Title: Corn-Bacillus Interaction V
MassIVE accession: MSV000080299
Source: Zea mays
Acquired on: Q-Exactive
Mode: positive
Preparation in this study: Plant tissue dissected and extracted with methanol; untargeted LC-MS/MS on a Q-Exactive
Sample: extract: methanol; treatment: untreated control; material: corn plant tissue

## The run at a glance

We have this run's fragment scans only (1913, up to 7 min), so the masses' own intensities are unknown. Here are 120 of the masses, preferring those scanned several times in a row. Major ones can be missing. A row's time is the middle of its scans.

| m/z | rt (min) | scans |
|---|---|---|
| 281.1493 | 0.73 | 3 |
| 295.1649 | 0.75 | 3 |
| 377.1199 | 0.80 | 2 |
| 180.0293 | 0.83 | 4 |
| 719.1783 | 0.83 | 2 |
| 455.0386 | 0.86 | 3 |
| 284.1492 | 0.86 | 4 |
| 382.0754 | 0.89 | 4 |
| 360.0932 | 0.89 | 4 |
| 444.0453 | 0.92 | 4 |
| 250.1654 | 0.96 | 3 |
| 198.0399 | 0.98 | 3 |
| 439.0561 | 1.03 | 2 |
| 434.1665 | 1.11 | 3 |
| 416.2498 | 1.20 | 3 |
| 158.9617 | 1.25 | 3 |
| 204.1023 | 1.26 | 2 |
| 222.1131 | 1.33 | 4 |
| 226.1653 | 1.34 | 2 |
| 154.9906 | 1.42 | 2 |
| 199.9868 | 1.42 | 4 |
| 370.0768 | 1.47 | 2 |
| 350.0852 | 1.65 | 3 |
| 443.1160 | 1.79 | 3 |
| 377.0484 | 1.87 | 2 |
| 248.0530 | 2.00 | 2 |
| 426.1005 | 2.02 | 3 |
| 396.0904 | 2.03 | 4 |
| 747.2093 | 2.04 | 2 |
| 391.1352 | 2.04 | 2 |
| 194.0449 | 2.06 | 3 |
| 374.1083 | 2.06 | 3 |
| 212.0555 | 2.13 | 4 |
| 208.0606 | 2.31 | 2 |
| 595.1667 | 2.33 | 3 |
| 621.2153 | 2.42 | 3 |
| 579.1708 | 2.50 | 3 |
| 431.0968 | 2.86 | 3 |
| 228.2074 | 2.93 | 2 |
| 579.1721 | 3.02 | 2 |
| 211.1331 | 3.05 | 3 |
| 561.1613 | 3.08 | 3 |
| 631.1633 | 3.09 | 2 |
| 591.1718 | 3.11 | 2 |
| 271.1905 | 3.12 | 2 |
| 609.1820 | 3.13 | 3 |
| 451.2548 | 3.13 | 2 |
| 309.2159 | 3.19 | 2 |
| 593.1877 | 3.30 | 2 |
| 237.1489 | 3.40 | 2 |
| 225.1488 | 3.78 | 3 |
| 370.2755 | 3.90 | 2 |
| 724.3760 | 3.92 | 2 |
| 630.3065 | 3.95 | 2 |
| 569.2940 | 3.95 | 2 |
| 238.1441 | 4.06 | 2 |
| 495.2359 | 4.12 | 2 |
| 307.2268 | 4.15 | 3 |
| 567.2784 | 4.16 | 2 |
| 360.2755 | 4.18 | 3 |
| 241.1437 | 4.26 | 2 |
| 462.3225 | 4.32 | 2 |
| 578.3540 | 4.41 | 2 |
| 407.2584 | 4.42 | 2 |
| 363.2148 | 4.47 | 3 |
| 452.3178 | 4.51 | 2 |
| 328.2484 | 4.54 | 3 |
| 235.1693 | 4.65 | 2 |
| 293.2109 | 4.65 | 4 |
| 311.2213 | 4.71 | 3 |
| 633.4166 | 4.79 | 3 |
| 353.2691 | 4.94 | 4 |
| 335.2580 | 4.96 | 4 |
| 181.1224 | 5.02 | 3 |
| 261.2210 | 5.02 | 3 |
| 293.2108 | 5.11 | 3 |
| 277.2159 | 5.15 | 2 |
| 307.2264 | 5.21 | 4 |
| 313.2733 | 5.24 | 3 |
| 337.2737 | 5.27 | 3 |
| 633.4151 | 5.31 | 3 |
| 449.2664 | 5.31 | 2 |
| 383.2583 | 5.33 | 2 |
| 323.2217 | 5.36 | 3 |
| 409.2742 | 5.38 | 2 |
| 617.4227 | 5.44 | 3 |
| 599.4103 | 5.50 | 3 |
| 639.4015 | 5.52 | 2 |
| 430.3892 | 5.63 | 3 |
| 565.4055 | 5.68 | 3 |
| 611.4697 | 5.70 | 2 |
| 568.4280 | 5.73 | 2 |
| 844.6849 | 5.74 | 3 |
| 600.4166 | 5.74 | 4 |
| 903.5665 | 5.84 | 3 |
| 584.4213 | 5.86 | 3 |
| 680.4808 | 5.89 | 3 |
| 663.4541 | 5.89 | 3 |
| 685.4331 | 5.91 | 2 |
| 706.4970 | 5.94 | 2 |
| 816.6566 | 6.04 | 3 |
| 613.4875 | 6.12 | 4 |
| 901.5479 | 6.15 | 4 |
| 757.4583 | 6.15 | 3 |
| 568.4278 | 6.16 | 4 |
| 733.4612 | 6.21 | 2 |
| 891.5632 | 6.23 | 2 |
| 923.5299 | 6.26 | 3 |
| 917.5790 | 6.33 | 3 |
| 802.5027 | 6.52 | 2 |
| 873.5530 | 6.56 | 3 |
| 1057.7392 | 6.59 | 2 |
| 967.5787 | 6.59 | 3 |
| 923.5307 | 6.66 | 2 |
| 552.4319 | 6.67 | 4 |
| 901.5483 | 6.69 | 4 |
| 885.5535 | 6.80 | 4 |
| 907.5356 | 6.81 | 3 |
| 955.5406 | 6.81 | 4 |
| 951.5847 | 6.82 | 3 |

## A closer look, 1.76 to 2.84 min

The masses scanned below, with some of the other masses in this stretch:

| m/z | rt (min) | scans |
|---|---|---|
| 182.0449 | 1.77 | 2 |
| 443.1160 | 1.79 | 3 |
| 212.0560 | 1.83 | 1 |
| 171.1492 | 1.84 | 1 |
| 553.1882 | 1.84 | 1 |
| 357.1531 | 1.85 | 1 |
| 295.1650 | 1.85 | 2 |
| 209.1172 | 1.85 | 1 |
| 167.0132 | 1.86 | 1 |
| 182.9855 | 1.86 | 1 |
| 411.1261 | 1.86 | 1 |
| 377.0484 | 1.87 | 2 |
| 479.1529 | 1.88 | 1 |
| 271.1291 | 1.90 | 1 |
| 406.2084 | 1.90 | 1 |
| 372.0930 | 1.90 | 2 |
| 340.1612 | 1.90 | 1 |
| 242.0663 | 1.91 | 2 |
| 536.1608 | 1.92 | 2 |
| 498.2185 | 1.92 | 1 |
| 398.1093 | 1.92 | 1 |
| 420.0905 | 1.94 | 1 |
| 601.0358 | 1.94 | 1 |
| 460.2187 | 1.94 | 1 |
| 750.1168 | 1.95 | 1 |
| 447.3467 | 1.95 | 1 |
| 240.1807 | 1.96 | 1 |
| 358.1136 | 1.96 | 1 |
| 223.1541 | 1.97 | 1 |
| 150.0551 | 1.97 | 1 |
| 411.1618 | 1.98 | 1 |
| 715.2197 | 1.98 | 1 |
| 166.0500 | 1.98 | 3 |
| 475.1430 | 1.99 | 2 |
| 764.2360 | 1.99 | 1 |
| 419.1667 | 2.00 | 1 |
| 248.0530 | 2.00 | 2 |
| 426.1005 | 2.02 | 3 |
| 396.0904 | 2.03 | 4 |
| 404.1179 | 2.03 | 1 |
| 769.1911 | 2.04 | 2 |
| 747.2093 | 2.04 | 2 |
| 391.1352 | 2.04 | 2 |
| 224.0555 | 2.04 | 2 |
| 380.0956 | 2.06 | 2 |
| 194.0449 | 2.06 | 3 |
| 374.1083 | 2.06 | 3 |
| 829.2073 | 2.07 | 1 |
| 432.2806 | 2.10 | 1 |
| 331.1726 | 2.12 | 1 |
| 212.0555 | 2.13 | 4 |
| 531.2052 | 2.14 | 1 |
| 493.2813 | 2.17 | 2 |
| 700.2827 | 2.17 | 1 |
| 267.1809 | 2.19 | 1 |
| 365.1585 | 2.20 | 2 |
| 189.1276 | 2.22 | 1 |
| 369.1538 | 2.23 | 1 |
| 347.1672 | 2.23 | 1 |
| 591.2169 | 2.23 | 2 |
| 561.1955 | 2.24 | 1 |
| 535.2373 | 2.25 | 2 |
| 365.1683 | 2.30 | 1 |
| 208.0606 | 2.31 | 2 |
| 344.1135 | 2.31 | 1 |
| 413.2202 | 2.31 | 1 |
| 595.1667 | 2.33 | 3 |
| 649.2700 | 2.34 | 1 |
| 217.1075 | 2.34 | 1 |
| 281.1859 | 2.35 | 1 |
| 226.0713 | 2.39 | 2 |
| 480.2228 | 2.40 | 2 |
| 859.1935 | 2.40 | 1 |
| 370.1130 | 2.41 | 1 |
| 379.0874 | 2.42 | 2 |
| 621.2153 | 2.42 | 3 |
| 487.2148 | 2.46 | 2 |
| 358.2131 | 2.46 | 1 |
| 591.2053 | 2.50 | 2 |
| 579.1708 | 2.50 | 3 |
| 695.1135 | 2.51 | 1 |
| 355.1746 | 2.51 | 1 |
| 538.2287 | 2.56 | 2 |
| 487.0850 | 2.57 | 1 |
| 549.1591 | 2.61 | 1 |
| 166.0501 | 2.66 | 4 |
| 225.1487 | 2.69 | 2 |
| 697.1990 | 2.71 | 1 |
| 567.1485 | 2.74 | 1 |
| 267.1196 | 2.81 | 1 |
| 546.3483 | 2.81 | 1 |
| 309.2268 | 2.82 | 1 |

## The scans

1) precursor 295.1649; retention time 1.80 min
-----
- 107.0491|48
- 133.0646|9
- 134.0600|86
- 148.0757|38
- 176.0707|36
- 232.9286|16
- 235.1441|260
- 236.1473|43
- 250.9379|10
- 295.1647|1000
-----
[M+H]+ of C15H22N2O4; a weak lead is H-Tyr-Leu-OH, CC(C)CC(NC(=O)C(N)Cc1ccc(O)cc1)C(=O)O or something close to it. This scan alone may not settle the call. Estimated probability 0.59.
Assigned peaks:
  107.0491: C7H7O+
  134.0600: C8H8NO+
  148.0757: C9H10NO+
  176.0707: C10H10NO2+
  235.1441: C13H19N2O2+ loss of C2H4O2
  295.1647: C15H23N2O4+ (precursor)
Possible structures for C15H22N2O4 [M+H]+ (probability):
  H-Tyr-Leu-OH, CC(C)CC(NC(=O)C(N)Cc1ccc(O)cc1)C(=O)O, p=0.05
  H-Tyr-Ile-OH, CCC(C)C(NC(=O)C(N)Cc1ccc(O)cc1)C(=O)O, p=0.05
  CCCCC(NC(=O)C(N)Cc1ccc(O)cc1)C(=O)O, p=0.03
  something else, p=0.87

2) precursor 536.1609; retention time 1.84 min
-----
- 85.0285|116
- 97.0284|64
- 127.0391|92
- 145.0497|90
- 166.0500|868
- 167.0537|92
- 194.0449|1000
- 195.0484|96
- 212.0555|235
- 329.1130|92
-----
Level 3: related to the [M+H]+ ion of DIMBOA + O-Hex, COc1ccc2c(c1)OC(OC1OC(CO)C(O)C(O)C1O)C(=O)N2O, with +C6H10O5 (+162.0528 Da). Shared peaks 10, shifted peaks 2. That gives C21H29NO15 ([M+H]+). Probably a hexose added (glycoside); the site is not known. Treat the relationship as a lead only.
Assigned peaks:
  85.0285: C4H5O2+
  166.0500: C8H8NO3+
  194.0449: C9H8NO4+
  212.0555: C9H10NO5+

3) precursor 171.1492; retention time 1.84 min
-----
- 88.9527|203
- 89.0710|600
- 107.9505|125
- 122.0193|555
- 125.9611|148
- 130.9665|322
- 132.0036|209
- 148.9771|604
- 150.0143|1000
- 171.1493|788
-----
Best ion formula, uncertain: C9H19N2O+. This spectrum alone may not be enough to confirm it. Some main peaks are unassigned, so the spectrum may be mixed.

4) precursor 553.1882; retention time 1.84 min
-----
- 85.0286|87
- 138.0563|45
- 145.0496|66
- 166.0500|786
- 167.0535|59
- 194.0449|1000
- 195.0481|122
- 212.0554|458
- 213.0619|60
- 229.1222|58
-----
Elutes with scan 2, and the two masses fit one molecule, C21H29NO15, as [M+H]+ there and [M+NH4]+ here. [M+NH4]+ of C21H29NO15; a weak lead is DIBOA dihexose, COc1ccc2c(c1)OC(OC1OC(CO)C(O)C(OC3OC(CO)C(O)C(O)C3O)C1O)C(=O)N2O or something close to it. Estimated probability 0.53.
Assigned peaks:
  85.0286: C4H5O2+
  145.0496: C6H9O4+
  166.0500: C8H8NO3+
  194.0449: C9H8NO4+
  212.0554: C9H10NO5+
  213.0619: C6H13O8+
  229.1222: C15H17O2+
Possible structures for C21H29NO15 [M+NH4]+ (probability):
  DIBOA dihexose, COc1ccc2c(c1)OC(OC1OC(CO)C(O)C(OC3OC(CO)C(O)C(O)C3O)C1O)C(=O)N2O, p=0.26
  COc1ccc2c(c1)OC(OC1OC(CO)C(O)C(O)C1O)C(=O)N2OC1OC(CO)C(O)C(O)C1O, p=0.13
  COc1ccc2c(c1)OC(OC1OC(COC3OC(CO)C(O)C(O)C3O)C(O)C(O)C1O)C(=O)N2O (in silico), p=0.05
  COc1ccc2c(c1)OC(OC1OC(CO)C(OC3OC(CO)C(O)C(O)C3O)C(O)C1O)C(=O)N2O (in silico), p=0.03
  DIMBOA + O-Hex-Hex, COc1ccc2c(c1)OC(OC1OC(CO)C(O)C(O)C1OC1OC(CO)C(O)C(O)C1O)C(=O)N2O (in silico), p=0.03
  something else, p=0.50

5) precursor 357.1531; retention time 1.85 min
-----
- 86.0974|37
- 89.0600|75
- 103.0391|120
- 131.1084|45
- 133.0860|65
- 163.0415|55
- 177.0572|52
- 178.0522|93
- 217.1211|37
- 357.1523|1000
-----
Low-mass fragments fit 103.0391 C4H7O3+, 89.0600 C4H9O2+, 86.0974 C5H12N+. Formula: undetermined. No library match.

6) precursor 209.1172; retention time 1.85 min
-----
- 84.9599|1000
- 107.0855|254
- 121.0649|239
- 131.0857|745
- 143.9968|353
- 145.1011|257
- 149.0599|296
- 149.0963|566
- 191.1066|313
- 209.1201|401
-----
Ion formula C12H17O3+; adduct and structure open. Estimated probability 1.00.
Assigned peaks:
  107.0855: C8H11+
  121.0649: C8H9O+ loss of C4H8O2
  131.0857: C10H11+ loss of C2H6O3
  145.1011: C11H13+ loss of CH2O2 + H2O
  149.0599: C9H9O2+ loss of C3H8O
  149.0963: C10H13O+ loss of C2H4O2
  191.1066: C12H15O2+ loss of H2O
Possible structures (probability):
  12-hydroxyjasmonic acid, O=C(O)CC1CCC(=O)C1CC=CCCO as [M+H-H2O]+, p=0.08
  4'-hydroxyjasmonic acid, CC(O)C=CCC1C(=O)CCC1CC(=O)O as [M+H-H2O]+, p=0.04
  2-[4-oxo-5-[(Z)-pent-2-enyl]cyclopent-2-en-1-yl]acetic acid, CCC=CCC1C(=O)C=CC1CC(=O)O as [M+H]+, p=0.04
  something else, p=0.84

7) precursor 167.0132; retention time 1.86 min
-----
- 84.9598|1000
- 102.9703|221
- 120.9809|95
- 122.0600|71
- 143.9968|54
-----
Reads as inorganic or metal-containing ion. Estimated probability 0.80.

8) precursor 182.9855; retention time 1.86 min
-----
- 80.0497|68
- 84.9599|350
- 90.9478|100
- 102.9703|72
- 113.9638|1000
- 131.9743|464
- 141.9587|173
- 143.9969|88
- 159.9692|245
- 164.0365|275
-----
Reads as inorganic or metal-containing ion. Estimated probability 0.80.

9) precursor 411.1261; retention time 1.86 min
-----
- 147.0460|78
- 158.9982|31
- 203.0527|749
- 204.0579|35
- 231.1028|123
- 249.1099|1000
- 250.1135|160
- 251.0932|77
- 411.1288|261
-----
Best ion formula, uncertain: C17H24NaO10+. This scan alone may not settle the call. Estimated probability 0.75.
Assigned peaks:
  203.0527: C6H12NaO6+
  231.1028: C14H15O3+
  249.1099: C12H18NaO4+
  411.1288: C17H24NaO10+ (precursor)

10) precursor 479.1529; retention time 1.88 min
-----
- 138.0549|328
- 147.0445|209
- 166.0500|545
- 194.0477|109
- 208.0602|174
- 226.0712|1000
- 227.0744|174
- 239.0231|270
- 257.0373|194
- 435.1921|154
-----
Ranked ion formulas (unconfirmed): C18H27N2O13+ 0.19. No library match.

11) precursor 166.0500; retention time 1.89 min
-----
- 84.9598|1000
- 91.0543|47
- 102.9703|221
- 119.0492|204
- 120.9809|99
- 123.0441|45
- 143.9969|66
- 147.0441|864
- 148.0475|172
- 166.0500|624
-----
Ion formula C8H8NO3+; adduct and structure open. Possibly formed in the source. Some main peaks are unassigned, so the spectrum may be mixed.

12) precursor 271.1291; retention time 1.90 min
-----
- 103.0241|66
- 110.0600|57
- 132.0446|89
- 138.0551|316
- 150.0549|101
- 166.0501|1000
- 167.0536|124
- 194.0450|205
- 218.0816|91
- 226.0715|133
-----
Best ion formula, uncertain: C12H19N2O5+. Estimated probability 0.52.
Assigned peaks:
  110.0600: C6H8NO+
  132.0446: C8H6NO+
  138.0551: C7H8NO2+
  150.0549: C8H8NO2+
  166.0501: C8H8NO3+
  194.0450: C9H8NO4+
  218.0816: C12H12NO3+ loss of 2 H2O + NH3
  226.0715: C10H12NO5+ loss of C2H7N
Possible structures for C12H15NO5 [M+NH4]+ (probability):
  CCOC1Oc2cc(OC)ccc2N(OC)C1=O (in silico), p=0.11
  something else, p=0.89

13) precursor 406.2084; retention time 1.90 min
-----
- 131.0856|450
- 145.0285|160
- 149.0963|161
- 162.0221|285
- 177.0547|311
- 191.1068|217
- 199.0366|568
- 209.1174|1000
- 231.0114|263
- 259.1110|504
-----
[M+NH4]+ of C18H28O9; a weak lead is 12:4+3O fatty acyl hexoside, O=C(O)CC1CCC(=O)C1CC=CCCOC1OC(CO)C(O)C(O)C1O or something close to it. This scan alone may not settle the call. Estimated probability 0.58.
Assigned peaks:
  131.0856: C10H11+
  145.0285: C9H5O2+
  149.0963: C10H13O+
  177.0547: C10H9O3+
  191.1068: C12H15O2+
  209.1174: C12H17O3+

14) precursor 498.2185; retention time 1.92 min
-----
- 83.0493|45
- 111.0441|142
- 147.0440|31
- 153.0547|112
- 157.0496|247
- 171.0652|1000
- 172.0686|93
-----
Ion C20H36NO13+, likely [M+NH4]+ of C20H32O13; structure open. Estimated probability 0.83.
Assigned peaks:
  83.0493: C5H7O+
  111.0441: C6H7O2+
  153.0547: C8H9O3+
  157.0496: C7H9O4+
  171.0652: C8H11O4+

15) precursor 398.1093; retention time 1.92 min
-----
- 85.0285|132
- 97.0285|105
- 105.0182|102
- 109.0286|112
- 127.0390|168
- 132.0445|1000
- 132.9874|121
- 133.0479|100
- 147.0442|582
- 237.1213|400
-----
Ion C17H20NO10+, likely [M+H]+ of C17H19NO10; structure open. This scan alone may not settle the call. Estimated probability 0.91.
Assigned peaks:
  85.0285: C4H5O2+
  97.0285: C5H5O2+
  105.0182: C3H5O4+
  109.0286: C6H5O2+
  127.0390: C6H7O3+
  132.0445: C8H6NO+
  147.0442: C9H7O2+
Possible structures for C17H19NO10 [M+H]+ (probability):
  O=C(O)CC(=O)OCC1OC(OC2C(O)=Nc3ccccc32)C(O)C(O)C1O (in silico), p=0.16
  something else, p=0.84

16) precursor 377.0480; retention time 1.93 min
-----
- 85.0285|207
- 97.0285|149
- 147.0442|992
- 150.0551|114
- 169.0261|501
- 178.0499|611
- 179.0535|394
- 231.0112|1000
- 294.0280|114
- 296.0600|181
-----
Ion C15H14NaO10+, likely [M+Na]+ of C15H14O10; structure open. Estimated probability 1.00.
Assigned peaks:
  85.0285: C4H5O2+
  97.0285: C5H5O2+
  147.0442: C9H7O2+
  169.0261: C9H6NaO2+
  231.0112: C6H8NaO8+
Possible structures for C15H14O10 [M+Na]+ (probability):
  O=C(O)CC(O)(C(=O)O)C(OC(=O)C=Cc1ccc(O)cc1)C(=O)O, p=0.44
  something else, p=0.56

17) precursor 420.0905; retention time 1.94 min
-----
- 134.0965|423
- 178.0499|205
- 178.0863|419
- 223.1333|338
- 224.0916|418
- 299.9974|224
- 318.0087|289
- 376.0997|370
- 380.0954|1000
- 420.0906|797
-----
Comes out with scan 15, and together they fit one molecule, C17H19NO10, as [M+H]+ there and [M+Na]+ here. So this ion is probably C17H19NNaO10+.
Assigned peaks:
  134.0965: C9H12N+
  178.0499: C9H8NO3+
  178.0863: C10H12NO2+
  224.0916: C11H14NO4+
  376.0997: C16H19NNaO8+ loss of CO2
  420.0906: C17H19NNaO10+ (precursor)
Possible structures for C17H19NO10 [M+Na]+ (probability):
  O=C(O)CC(=O)OCC1OC(OC2C(O)=Nc3ccccc32)C(O)C(O)C1O (in silico), p=0.11
  O=C(O)CC(=O)OCC1OC(Oc2cc3cc[nH]c3cc2O)C(O)C(O)C1O, p=0.03
  something else, p=0.86

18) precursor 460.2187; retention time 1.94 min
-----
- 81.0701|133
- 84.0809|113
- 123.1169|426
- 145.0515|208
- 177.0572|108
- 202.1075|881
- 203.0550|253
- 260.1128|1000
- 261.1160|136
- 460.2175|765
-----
Best ion formula, uncertain: C21H34NO10+. Estimated probability 0.58.
Assigned peaks:
  81.0701: C6H9+
  84.0809: C5H10N+
  123.1169: C9H15+
  145.0515: C9H7NO+•
  177.0572: C13H7N+•
  202.1075: C9H16NO4+
  203.0550: C8H11O6+
  260.1128: C11H18NO6+
  460.2175: C21H34NO10+ (precursor)
Possible structures for C21H33NO10 [M+H]+ (probability):
  CC1(C)CC(OC(=O)CCC(=O)O)CC(C)(C)N1CCOC(=O)CCC(=O)OCC(=O)O (in silico), p=0.11
  something else, p=0.89

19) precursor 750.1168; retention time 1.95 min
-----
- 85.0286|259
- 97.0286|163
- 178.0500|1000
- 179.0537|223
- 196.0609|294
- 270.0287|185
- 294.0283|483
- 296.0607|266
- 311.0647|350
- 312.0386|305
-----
Low-mass fragments fit 97.0286 C5H5O2+, 85.0286 C4H5O2+. Formula: undetermined. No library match.

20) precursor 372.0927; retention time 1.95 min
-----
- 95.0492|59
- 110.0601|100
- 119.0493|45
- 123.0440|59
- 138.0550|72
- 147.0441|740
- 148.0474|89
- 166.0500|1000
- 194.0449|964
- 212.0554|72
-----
Appears at about the same time as scan 16, and together they fit one molecule, C15H14O10, as [M+Na]+ there and [M+NH4]+ here. So this ion is probably C15H18NO10+.
Assigned peaks:
  95.0492: C6H7O+
  110.0601: C6H8NO+
  119.0493: C8H7O+
  123.0440: C7H7O2+
  138.0550: C7H8NO2+
  147.0441: C9H7O2+
  166.0500: C8H8NO3+
  194.0449: C9H8NO4+
  212.0554: C9H10NO5+

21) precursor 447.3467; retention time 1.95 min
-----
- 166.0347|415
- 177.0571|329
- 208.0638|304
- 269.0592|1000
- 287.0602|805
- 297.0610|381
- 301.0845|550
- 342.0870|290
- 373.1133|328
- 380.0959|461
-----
Best ion formula, uncertain: C28H47O4+. This scan alone may not settle the call. Some main peaks are unassigned, so the spectrum may be mixed.

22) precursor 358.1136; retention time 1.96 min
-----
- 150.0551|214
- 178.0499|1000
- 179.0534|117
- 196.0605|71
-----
[M+H]+ of C15H19NO9; probably HMBOA + O-Hex, COc1ccc2c(c1)OC(OC1OC(CO)C(O)C(O)C1O)C(=O)N2 or a near isomer. Estimated probability 0.75.
Assigned peaks:
  150.0551: C8H8NO2+
  178.0499: C9H8NO3+
  196.0605: C9H10NO4+

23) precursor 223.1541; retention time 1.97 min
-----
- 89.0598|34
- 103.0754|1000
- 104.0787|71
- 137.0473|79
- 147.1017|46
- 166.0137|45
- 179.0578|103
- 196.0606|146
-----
[M+H]+ of C10H22O5; probably Tetraglyme, COCCOCCOCCOCCOC or a near isomer. Estimated probability 0.76.
Assigned peaks:
  103.0754: C5H11O2+
  147.1017: C7H15O3+ loss of C3H8O2
Possible structures for C10H22O5 [M+H]+ (probability):
  Tetraglyme, COCCOCCOCCOCCOC, p=0.47
  something else, p=0.53

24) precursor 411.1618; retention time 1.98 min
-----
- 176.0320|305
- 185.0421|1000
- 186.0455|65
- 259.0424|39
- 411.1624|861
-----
Best ion formula, uncertain: C18H28NaO9+. This scan alone may not settle the call. Estimated probability 0.78.
Assigned peaks:
  185.0421: C6H10NaO5+
  411.1624: C18H28NaO9+ (precursor)

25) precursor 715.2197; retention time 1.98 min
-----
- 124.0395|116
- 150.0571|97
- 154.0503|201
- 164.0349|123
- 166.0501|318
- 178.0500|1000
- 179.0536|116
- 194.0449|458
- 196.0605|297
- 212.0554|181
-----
Appears at about the same time as scan 22, and the two masses fit one molecule, C15H19NO9, as [M+H]+ there and [2M+H]+ here. [2M+H]+ of C15H19NO9; a weak lead is HMBOA + O-Hex, COc1ccc2c(c1)OC(OC1OC(CO)C(O)C(O)C1O)C(=O)N2 or something close to it. This ion alone may not settle the call. Estimated probability 0.50.
Assigned peaks:
  124.0395: C6H6NO2+
  154.0503: C7H8NO3+
  164.0349: C8H6NO3+
  166.0501: C8H8NO3+
  178.0500: C9H8NO3+
  194.0449: C9H8NO4+
  196.0605: C9H10NO4+
  212.0554: C9H10NO5+

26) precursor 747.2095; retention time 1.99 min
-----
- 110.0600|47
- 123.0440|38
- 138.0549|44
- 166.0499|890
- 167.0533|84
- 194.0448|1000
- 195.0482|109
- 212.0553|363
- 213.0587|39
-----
Best ion formula, uncertain: C30H39N2O20+. Estimated probability 0.88. Class: Organooxygen compounds.
Assigned peaks:
  110.0600: C6H8NO+
  138.0549: C7H8NO2+
  166.0499: C8H8NO3+
  194.0448: C9H8NO4+
  212.0553: C9H10NO5+

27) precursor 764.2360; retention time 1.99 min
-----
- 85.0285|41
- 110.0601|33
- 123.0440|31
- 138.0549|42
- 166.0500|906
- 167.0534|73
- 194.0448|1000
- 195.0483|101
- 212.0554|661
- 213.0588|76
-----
Best ion formula, uncertain: C30H42N3O20+. This ion alone may not settle the call. Estimated probability 0.61.
Assigned peaks:
  85.0285: C4H5O2+
  138.0549: C7H8NO2+
  166.0500: C8H8NO3+
  194.0448: C9H8NO4+
  212.0554: C9H10NO5+

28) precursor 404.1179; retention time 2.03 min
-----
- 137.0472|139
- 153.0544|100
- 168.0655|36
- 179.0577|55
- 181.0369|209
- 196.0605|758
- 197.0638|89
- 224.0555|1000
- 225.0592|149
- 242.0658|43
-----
[M+H]+ of C16H21NO11; a weak lead is COc1ccc2c(c1OC)OC(OC1OC(CO)C(O)C(O)C1O)C(=O)N2O or something close to it. Estimated probability 0.58.
Assigned peaks:
  137.0472: C7H7NO2+•
  153.0544: C8H9O3+
  181.0369: C8H7NO4+•
  196.0605: C9H10NO4+
  224.0555: C10H10NO5+
  242.0658: C10H12NO6+

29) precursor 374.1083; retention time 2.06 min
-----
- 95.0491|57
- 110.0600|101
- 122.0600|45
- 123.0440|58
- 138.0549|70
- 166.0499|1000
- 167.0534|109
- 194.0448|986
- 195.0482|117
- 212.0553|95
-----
Formula C15H19NO10, ion [M+H]+. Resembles DIMBOA + O-Hex (COc1ccc2c(c1)OC(OC1OC(CO)C(O)C(O)C1O)C(=O)N2O) but not peak for peak; possibly an isomer.
Assigned peaks:
  95.0491: C6H7O+
  110.0600: C6H8NO+
  122.0600: C7H8NO+
  138.0549: C7H8NO2+
  166.0499: C8H8NO3+
  194.0448: C9H8NO4+
  212.0553: C9H10NO5+

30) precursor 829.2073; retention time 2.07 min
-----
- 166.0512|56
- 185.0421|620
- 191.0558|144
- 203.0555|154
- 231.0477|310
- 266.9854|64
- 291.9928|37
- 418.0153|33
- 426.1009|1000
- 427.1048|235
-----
Comes out with scan 28, and the two masses fit one molecule, C16H21NO11, as [M+H]+ there and [2M+Na]+ here. That would make the ion C32H42N2NaO22+.
Assigned peaks:
  185.0421: C6H10NaO5+
  191.0558: C7H11O6+
  203.0555: C8H11O6+
  231.0477: C7H12NaO7+
  266.9854: C7H4N2NaO8+

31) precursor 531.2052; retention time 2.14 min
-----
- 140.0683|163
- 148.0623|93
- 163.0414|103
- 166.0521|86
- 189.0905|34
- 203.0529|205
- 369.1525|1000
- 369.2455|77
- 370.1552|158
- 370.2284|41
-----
Ion C22H36NaO13+, likely [M+Na]+ of C22H36O13; structure open. Estimated probability 0.95.
Assigned peaks:
  203.0529: C6H12NaO6+
  369.1525: C16H26NaO8+

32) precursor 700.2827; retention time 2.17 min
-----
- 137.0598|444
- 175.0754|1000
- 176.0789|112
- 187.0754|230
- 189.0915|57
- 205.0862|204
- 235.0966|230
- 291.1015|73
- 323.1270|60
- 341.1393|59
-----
Level 2: Pinoresinol diglucoside | C32H42O16 | [M+NH4]+ | COc1cc(C2OCC3C(c4ccc(OC5OC(CO)C(O)C(O)C5O)c(OC)c4)OCC23)ccc1OC1OC(CO)C(O)C(O)C1O A positional isomer or stereoisomer could give the same spectrum.
Assigned peaks:
  137.0598: C8H9O2+
  175.0754: C11H11O2+
  187.0754: C12H11O2+
  189.0915: C12H13O2+
  205.0862: C12H13O3+
  235.0966: C13H15O4+
  291.1015: C19H15O3+
  323.1270: C20H19O4+
  341.1393: C20H21O5+

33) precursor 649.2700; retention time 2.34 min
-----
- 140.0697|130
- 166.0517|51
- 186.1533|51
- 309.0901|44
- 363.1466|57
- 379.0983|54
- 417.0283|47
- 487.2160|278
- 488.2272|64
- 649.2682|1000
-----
Best ion formula, uncertain: C27H46NaO16+. This ion alone may not settle the call.

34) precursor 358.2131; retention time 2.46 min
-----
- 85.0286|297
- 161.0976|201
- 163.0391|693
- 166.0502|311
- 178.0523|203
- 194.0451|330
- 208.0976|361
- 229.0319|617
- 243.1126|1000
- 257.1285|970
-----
Low-mass fragments fit 85.0286 C4H5O2+. Ranked ion formulas (unconfirmed): C20H28N3O3+ 0.41. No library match.

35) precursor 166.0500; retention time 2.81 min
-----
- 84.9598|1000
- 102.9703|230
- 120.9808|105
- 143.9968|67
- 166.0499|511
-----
Probably not a sample metabolite as such: calcium adduct ion, CaC2H12N3O3+. Estimated probability 0.59.

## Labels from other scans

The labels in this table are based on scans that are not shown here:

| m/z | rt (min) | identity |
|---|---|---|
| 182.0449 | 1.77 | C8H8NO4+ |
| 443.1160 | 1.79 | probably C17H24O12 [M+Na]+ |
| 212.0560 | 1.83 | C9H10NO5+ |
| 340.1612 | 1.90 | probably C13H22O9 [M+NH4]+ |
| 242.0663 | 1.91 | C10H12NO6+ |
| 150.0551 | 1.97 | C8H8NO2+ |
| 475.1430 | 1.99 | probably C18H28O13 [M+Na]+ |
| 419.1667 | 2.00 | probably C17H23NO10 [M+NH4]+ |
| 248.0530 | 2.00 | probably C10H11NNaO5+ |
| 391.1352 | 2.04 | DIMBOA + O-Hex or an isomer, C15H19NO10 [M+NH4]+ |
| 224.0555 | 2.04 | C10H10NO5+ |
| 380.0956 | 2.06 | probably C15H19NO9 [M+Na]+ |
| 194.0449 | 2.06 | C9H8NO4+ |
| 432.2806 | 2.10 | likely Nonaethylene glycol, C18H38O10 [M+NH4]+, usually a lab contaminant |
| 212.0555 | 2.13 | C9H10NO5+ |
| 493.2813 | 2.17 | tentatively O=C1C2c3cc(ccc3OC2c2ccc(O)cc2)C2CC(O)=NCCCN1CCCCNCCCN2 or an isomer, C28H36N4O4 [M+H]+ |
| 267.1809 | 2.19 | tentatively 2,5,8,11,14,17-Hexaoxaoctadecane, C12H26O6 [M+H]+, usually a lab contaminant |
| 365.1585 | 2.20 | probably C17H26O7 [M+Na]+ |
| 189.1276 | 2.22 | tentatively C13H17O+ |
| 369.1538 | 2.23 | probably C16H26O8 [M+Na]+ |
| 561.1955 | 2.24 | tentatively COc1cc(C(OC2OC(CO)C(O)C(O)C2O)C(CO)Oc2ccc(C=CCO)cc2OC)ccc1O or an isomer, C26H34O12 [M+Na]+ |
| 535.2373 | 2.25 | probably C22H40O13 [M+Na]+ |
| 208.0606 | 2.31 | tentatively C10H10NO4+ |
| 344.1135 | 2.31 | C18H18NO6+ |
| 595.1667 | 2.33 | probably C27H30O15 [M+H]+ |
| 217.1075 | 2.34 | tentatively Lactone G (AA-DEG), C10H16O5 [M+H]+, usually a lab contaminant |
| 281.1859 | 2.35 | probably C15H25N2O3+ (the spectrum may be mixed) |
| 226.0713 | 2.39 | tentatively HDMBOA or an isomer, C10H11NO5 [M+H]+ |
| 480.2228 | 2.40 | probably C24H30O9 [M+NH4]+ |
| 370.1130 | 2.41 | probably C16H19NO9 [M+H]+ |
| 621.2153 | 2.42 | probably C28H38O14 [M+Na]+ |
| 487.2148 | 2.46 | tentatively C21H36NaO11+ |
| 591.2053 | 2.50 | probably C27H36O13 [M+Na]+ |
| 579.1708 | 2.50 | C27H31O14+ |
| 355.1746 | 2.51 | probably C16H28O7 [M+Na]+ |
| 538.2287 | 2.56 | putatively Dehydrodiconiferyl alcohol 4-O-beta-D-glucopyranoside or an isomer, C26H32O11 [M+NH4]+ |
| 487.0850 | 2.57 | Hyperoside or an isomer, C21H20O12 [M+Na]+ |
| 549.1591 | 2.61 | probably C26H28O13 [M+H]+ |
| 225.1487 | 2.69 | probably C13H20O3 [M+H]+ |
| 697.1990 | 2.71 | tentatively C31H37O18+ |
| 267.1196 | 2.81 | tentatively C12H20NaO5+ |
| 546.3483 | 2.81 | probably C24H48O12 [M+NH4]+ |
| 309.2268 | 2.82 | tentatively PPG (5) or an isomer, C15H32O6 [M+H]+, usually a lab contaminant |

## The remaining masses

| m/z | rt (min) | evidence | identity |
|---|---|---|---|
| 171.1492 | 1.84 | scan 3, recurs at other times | tentatively C9H19N2O+ (the spectrum may be mixed) (perhaps background, or a peak's tail) |
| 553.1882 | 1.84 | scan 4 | tentatively DIBOA dihexose or an isomer, C21H29NO15 [M+NH4]+ |
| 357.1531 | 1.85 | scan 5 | unlabelled |
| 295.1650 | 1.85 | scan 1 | tentatively H-Tyr-Leu-OH or an isomer, C15H22N2O4 [M+H]+ |
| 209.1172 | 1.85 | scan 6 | C12H17O3+ |
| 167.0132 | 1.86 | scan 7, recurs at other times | probably an inorganic or metal-containing ion (perhaps background, or a peak's tail) |
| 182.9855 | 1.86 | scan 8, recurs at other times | probably an inorganic or metal-containing ion (perhaps background, or a peak's tail) |
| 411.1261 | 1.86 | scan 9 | tentatively C17H24NaO10+ |
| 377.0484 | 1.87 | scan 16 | probably C15H14O10 [M+Na]+ |
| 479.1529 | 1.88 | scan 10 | unlabelled |
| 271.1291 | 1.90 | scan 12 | tentatively C12H19N2O5+ |
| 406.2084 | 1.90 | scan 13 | tentatively 12:4+3O fatty acyl hexoside or an isomer, C18H28O9 [M+NH4]+ |
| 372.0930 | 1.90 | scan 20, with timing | probably [M+NH4]+ of the molecule that gives 377.0484 (C15H14O10) |
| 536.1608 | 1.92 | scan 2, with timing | probably [M+H]+ of the molecule that gives 553.1882 (tentatively DIBOA dihexose or an isomer) |
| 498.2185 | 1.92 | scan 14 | probably C20H32O13 [M+NH4]+ |
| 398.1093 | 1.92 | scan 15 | probably C17H19NO10 [M+H]+ |
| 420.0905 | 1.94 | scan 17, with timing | probably [M+Na]+ of the molecule that gives 398.1093 (C17H19NO10) |
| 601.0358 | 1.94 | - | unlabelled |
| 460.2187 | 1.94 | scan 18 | tentatively C21H34NO10+ |
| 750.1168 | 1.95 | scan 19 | unlabelled |
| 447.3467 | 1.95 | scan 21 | tentatively C28H47O4+ (the spectrum may be mixed) |
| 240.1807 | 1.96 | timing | probably [M+NH4]+ of the molecule that gives 223.1541 (likely Tetraglyme or an isomer), usually a lab contaminant |
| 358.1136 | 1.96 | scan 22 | likely HMBOA + O-Hex or an isomer, C15H19NO9 [M+H]+ |
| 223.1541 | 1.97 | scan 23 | likely Tetraglyme or an isomer, C10H22O5 [M+H]+, usually a lab contaminant |
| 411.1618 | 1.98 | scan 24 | tentatively C18H28NaO9+ |
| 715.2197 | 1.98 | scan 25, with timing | probably [2M+H]+ of the molecule that gives 358.1136 (likely HMBOA + O-Hex or an isomer) |
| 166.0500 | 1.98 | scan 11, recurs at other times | probably C8H8NO3+ (the spectrum may be mixed) (perhaps background, or a peak's tail) |
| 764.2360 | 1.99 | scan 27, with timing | probably [2M+NH4]+ of the molecule that gives 391.1352 (DIMBOA + O-Hex or an isomer) |
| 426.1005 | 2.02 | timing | probably [M+Na]+ of the molecule that gives 404.1179 (C16H21NO11) |
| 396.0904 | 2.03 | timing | probably [M+Na]+ of the molecule that gives 391.1352 (DIMBOA + O-Hex or an isomer) |
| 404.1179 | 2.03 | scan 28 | tentatively COc1ccc2c(c1OC)OC(OC1OC(CO)C(O)C(O)C1O)C(=O)N2O or an isomer, C16H21NO11 [M+H]+ |
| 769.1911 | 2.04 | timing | probably [2M+Na]+ of the molecule that gives 391.1352 (DIMBOA + O-Hex or an isomer) |
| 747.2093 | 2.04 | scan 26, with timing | probably [2M+H]+ of the molecule that gives 391.1352 (DIMBOA + O-Hex or an isomer) |
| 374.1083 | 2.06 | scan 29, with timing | probably [M+H]+ of the molecule that gives 391.1352 (DIMBOA + O-Hex or an isomer) |
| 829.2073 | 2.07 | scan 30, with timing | probably [2M+Na]+ of the molecule that gives 404.1179 (C16H21NO11) |
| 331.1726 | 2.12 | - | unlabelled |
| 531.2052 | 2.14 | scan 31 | probably C22H36O13 [M+Na]+ |
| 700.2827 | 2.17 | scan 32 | putatively Pinoresinol diglucoside or an isomer, C32H42O16 [M+NH4]+ |
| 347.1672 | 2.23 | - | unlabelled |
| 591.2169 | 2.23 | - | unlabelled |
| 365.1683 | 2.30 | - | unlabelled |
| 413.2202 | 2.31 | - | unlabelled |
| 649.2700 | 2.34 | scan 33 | tentatively C27H46NaO16+ |
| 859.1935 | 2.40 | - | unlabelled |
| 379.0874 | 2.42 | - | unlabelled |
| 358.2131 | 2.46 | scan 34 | unlabelled |
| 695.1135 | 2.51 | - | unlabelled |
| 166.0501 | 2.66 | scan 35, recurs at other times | probably a calcium adduct ion (perhaps background, or a peak's tail) |
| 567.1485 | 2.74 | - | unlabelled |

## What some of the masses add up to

- At 1.84 min, 2 masses probably come from one molecule, tentatively DIBOA dihexose or an isomer (C21H29NO15): 553.1882 [M+NH4]+ and 536.1608 [M+H]+.
- At 1.87 min, 2 masses probably come from one molecule, C15H14O10: 377.0484 [M+Na]+ and 372.0930 [M+NH4]+.
- At 1.92 min, 2 masses probably come from one molecule, C17H19NO10: 398.1093 [M+H]+ and 420.0905 [M+Na]+.
- At 1.96 min, 2 masses probably come from one molecule, likely HMBOA + O-Hex or an isomer (C15H19NO9): 358.1136 [M+H]+ and 715.2197 [2M+H]+.
- At 1.97 min, 2 masses probably come from one molecule, likely Tetraglyme or an isomer (C10H22O5), usually a lab contaminant: 223.1541 [M+H]+ and 240.1807 [M+NH4]+.
- At 2.03 min, 3 masses probably come from one molecule, tentatively COc1ccc2c(c1OC)OC(OC1OC(CO)C(O)C(O)C1O)C(=O)N2O or an isomer (C16H21NO11): 404.1179 [M+H]+, 426.1005 [M+Na]+ and 829.2073 [2M+Na]+.
- At 2.04 min, 6 masses probably come from one molecule, DIMBOA + O-Hex or an isomer (C15H19NO10): 391.1352 [M+NH4]+, 374.1083 [M+H]+, 396.0904 [M+Na]+, 747.2093 [2M+H]+, 769.1911 [2M+Na]+ and 764.2360 [2M+NH4]+.